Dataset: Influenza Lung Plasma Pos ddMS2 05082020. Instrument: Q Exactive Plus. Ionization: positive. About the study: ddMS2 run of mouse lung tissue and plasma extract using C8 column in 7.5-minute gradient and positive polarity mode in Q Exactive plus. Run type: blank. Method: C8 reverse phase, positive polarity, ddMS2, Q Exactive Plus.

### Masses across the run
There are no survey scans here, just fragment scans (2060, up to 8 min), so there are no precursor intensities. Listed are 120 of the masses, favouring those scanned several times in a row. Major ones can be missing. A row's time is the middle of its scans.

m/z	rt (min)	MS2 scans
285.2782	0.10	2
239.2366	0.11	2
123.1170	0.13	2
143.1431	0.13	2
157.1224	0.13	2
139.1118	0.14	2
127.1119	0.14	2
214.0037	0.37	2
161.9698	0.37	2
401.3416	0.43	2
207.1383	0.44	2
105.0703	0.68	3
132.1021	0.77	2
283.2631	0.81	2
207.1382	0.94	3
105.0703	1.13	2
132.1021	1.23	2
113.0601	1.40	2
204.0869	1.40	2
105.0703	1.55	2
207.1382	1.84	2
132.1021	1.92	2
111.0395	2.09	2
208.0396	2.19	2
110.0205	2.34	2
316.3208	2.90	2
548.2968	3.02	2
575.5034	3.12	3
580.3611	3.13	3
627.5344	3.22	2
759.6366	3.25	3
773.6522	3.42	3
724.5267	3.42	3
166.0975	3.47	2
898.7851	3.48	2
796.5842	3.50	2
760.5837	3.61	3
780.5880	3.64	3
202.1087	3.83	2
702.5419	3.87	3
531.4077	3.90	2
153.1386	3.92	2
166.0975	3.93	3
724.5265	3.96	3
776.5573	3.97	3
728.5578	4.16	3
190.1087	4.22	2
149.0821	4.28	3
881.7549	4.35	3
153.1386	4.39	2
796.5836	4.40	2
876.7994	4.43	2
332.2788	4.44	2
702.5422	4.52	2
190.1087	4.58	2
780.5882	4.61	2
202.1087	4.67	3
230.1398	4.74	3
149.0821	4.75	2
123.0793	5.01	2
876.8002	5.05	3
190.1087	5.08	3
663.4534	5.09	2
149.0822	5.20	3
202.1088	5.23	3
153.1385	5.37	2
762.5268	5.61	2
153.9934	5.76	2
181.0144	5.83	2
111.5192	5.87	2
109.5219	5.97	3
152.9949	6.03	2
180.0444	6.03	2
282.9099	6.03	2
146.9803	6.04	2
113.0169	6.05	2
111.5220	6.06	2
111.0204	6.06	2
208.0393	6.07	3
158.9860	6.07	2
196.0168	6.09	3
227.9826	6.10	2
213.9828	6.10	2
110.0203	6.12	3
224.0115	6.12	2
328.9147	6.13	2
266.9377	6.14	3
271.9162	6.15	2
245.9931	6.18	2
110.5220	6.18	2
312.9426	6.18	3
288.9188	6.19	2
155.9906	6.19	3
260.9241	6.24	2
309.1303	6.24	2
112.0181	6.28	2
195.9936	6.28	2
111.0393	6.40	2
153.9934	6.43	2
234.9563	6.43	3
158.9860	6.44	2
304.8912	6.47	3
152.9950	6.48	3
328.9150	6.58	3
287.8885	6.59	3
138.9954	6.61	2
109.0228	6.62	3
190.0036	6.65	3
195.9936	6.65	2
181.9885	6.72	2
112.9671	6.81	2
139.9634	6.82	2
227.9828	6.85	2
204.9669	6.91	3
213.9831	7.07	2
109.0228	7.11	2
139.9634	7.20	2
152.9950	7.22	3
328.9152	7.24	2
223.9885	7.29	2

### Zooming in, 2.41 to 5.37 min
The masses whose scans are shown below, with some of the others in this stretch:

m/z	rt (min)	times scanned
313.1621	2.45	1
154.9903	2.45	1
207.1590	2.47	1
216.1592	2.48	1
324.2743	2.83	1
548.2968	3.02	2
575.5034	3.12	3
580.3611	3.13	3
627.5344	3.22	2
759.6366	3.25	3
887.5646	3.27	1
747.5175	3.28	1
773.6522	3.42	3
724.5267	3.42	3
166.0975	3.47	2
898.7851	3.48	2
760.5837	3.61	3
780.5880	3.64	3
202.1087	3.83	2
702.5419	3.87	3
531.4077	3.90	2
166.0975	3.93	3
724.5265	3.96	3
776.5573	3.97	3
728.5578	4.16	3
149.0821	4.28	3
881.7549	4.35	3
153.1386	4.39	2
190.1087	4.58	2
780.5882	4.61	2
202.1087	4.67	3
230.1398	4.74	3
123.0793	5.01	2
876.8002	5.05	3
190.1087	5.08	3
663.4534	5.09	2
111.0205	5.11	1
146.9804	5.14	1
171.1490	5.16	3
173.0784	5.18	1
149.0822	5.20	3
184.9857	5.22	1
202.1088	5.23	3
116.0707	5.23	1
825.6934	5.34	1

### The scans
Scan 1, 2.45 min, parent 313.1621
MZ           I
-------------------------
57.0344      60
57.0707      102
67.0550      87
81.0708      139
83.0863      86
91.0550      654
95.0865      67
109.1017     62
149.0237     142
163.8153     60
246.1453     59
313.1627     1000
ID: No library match. Tentative formulas, best first: C20H25OS+, score 0.65; C14H26NaO6+, score 0.09. If C20H25OS+: fragment formulas: 109.1017 C8H13+, 95.0865 C7H11+, 91.0550 C7H7+, 83.0863 C6H11+, 81.0708 C6H9+, 67.0550 C5H7+, 57.0707 C4H9+, 57.0344 C3H5O+.

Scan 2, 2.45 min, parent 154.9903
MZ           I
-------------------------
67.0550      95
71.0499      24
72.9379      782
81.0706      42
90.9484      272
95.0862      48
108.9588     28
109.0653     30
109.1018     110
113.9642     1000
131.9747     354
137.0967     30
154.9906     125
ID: Likely inorganic or metal-containing ion.

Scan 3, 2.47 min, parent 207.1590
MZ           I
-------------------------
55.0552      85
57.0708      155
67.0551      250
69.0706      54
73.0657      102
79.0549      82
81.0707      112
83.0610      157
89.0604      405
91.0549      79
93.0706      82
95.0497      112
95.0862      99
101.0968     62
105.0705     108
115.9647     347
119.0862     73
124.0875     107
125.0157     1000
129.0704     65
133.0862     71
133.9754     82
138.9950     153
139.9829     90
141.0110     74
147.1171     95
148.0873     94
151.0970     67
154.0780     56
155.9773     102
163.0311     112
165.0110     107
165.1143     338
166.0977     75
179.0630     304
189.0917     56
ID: Ion formula C10H23O4+; adduct and structure open. Much of the strong signal is not assigned to this ion.

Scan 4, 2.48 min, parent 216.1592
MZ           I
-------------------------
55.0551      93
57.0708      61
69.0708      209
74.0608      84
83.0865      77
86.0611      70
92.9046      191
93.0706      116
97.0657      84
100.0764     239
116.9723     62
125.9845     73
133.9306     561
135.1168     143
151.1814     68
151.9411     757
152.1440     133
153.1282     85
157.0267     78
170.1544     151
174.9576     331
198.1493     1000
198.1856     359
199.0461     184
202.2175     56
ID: C11H22NO3+; most likely C11H21NO3 as [M+H]+. No structure assigned. Much of the strong signal is not assigned to this ion.

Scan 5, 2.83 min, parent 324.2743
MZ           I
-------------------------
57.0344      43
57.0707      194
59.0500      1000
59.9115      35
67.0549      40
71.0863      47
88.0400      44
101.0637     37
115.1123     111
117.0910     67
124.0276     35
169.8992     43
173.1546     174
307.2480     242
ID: C16H38NO5+; most likely C16H34O5 as [M+NH4]+. No structure assigned.
Fragment ions: 57.0344 C3H5O+; 57.0707 C4H9+; 59.0500 C3H7O+; 71.0863 C5H11+; 115.1123 C7H15O+; 117.0910 C6H13O2+; 173.1546 C10H21O2+

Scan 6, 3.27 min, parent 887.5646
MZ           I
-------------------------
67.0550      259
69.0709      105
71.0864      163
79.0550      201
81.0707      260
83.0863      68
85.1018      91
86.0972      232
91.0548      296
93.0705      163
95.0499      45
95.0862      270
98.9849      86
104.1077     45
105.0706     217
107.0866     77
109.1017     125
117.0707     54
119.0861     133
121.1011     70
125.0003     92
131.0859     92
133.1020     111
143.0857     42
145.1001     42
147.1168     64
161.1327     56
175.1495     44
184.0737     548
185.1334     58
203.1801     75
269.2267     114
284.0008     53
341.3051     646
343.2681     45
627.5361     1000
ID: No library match. Formula: undetermined. Fragments with one fitting formula: 133.1020 C10H13+, 131.0859 C10H11+, 119.0861 C9H11+, 117.0707 C9H9+, 109.1017 C8H13+, 107.0866 C8H11+, 105.0706 C8H9+, 95.0862 C7H11+, 93.0705 C7H9+, 91.0548 C7H7+, 86.0972 C5H12N+, 85.1018 C6H13+, 83.0863 C6H11+, 81.0707 C6H9+, 79.0550 C6H7+, 71.0864 C5H11+, 69.0709 C5H9+, 67.0550 C5H7+.

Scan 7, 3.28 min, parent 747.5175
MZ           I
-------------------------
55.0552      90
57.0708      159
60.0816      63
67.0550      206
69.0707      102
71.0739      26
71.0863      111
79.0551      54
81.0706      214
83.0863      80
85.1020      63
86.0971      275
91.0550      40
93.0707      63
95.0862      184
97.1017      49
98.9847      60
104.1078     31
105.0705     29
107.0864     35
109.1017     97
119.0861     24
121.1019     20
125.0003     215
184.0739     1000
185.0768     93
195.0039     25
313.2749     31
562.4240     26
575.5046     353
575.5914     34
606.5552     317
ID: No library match. Formula: undetermined. Fragments with one fitting formula: 109.1017 C8H13+, 95.0862 C7H11+, 93.0707 C7H9+, 86.0971 C5H12N+, 85.1020 C6H13+, 83.0863 C6H11+, 81.0706 C6H9+, 79.0551 C6H7+, 71.0863 C5H11+, 69.0707 C5H9+, 67.0550 C5H7+, 60.0816 C3H10N+, 57.0708 C4H9+, 55.0552 C4H7+.

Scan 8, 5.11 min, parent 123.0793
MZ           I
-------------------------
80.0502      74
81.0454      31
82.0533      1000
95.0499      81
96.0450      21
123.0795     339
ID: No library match. Formula: undetermined. Fragments with one fitting formula: 95.0499 C6H7O+, 80.0502 C5H6N+.

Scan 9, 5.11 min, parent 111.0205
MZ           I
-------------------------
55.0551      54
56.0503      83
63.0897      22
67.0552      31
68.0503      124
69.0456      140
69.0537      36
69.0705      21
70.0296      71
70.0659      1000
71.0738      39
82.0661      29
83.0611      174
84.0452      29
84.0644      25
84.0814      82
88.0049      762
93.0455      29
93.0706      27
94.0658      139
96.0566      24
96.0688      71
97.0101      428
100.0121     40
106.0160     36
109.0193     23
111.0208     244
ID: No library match. Formula: undetermined.

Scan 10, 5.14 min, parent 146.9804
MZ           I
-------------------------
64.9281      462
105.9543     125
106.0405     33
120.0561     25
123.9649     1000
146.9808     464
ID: Likely magnesium adduct ion: MgC2H4N2O2Cl+.

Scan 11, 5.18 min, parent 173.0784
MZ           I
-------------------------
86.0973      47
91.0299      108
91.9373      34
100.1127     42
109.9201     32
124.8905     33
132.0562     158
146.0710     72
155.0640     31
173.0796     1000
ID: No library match. Formula: undetermined.

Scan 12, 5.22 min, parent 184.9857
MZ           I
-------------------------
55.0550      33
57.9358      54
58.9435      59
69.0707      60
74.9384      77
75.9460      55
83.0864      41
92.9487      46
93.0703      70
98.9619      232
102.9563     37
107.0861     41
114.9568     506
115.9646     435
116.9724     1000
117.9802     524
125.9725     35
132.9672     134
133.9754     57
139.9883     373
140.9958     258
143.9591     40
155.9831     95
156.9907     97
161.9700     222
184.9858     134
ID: Likely inorganic or metal-containing ion.

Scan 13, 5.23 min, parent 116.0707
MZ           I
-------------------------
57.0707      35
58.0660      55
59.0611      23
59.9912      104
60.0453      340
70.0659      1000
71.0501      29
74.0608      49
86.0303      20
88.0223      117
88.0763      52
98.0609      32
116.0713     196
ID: Likely Proline, O=C(O)C1CCCN1 (C5H9NO2, [M+H]+). Likely class: Carboxylic acids and derivatives.
Chance of each structure for C5H9NO2 [M+H]+: Proline, O=C(O)C1CCCN1, p=85%; not listed, p=15%
Fragment ions: 58.0660 C3H8N+ (loss of C2H2O2); 60.0453 C2H6NO+ (loss of C3H4O); 70.0659 C4H8N+ pyrrolinium (proline/pyrrolidine immonium); 74.0608 C3H8NO+ (loss of C2H2O); 88.0763 C4H10NO+ (loss of CO); 116.0713 C5H10NO2+ precursor

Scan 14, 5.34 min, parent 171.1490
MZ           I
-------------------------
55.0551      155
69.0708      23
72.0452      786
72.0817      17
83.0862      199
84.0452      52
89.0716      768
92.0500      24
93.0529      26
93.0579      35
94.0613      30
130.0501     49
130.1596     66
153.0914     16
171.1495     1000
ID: C9H19N2O+; most likely C9H18N2O as [M+H]+. No structure assigned.
Chance of each structure for C9H18N2O [M+H]+: 3-Cyclohexyl-1,1-dimethylurea, CN(C)C(=O)NC1CCCCC1, p=28%; not listed, p=72%
Fragment ions: 55.0551 C4H7+; 72.0452 C3H6NO+ (loss of C6H13N); 83.0862 C6H11+ (loss of C3H8N2O); 84.0452 C4H6NO+ (loss of C5H13N); 89.0716 C3H9N2O+ (loss of C6H10); 171.1495 C9H19N2O+ precursor

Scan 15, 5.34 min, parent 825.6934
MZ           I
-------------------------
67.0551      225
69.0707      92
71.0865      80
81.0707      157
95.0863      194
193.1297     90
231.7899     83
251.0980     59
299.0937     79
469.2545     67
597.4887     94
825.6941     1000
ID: Best ion formula, uncertain: C51H94NaO6+.
Fragment ions: 67.0551 C5H7+; 69.0707 C5H9+; 71.0865 C5H11+; 81.0707 C6H9+; 95.0863 C7H11+; 597.4887 C37H66NaO4+; 825.6941 C51H94NaO6+ precursor

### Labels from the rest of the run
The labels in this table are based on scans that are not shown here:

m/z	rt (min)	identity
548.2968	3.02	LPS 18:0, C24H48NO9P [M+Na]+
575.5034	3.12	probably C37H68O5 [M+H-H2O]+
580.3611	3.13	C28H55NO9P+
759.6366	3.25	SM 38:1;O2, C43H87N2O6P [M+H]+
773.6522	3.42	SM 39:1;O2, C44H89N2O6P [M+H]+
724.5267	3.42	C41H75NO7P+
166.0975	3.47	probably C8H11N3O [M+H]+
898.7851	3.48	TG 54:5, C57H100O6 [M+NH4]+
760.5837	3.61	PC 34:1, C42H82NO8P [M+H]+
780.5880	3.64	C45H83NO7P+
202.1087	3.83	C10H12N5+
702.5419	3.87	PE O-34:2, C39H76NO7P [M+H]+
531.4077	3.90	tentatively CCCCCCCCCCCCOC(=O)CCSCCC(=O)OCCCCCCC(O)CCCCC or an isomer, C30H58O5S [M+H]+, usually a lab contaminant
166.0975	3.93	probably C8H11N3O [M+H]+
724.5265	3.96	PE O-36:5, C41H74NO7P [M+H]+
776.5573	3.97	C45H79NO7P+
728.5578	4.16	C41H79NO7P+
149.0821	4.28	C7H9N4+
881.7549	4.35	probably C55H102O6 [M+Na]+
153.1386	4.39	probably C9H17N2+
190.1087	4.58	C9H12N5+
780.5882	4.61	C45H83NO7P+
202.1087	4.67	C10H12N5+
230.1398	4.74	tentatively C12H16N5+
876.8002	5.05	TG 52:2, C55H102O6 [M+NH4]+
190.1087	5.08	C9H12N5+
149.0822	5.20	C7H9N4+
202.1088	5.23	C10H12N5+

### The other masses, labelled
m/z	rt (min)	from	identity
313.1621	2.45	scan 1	no label
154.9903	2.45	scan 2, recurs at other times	probably an inorganic or metal-containing ion (perhaps background, or a peak's tail)
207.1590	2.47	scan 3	probably C10H23O4+ (the spectrum may be mixed)
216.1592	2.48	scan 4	probably C11H21NO3 [M+H]+ (the spectrum may be mixed)
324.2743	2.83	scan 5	probably C16H34O5 [M+NH4]+
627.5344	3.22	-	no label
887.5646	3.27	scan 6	no label
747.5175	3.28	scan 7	no label
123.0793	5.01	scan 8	no label
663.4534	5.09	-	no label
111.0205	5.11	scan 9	no label
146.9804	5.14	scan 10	probably a magnesium adduct ion
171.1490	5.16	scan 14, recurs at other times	probably C9H18N2O [M+H]+ (perhaps background, or a peak's tail)
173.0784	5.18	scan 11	no label
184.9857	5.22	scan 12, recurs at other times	probably an inorganic or metal-containing ion (perhaps background, or a peak's tail)
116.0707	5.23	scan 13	likely Proline, C5H9NO2 [M+H]+
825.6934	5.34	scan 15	tentatively C51H94NaO6+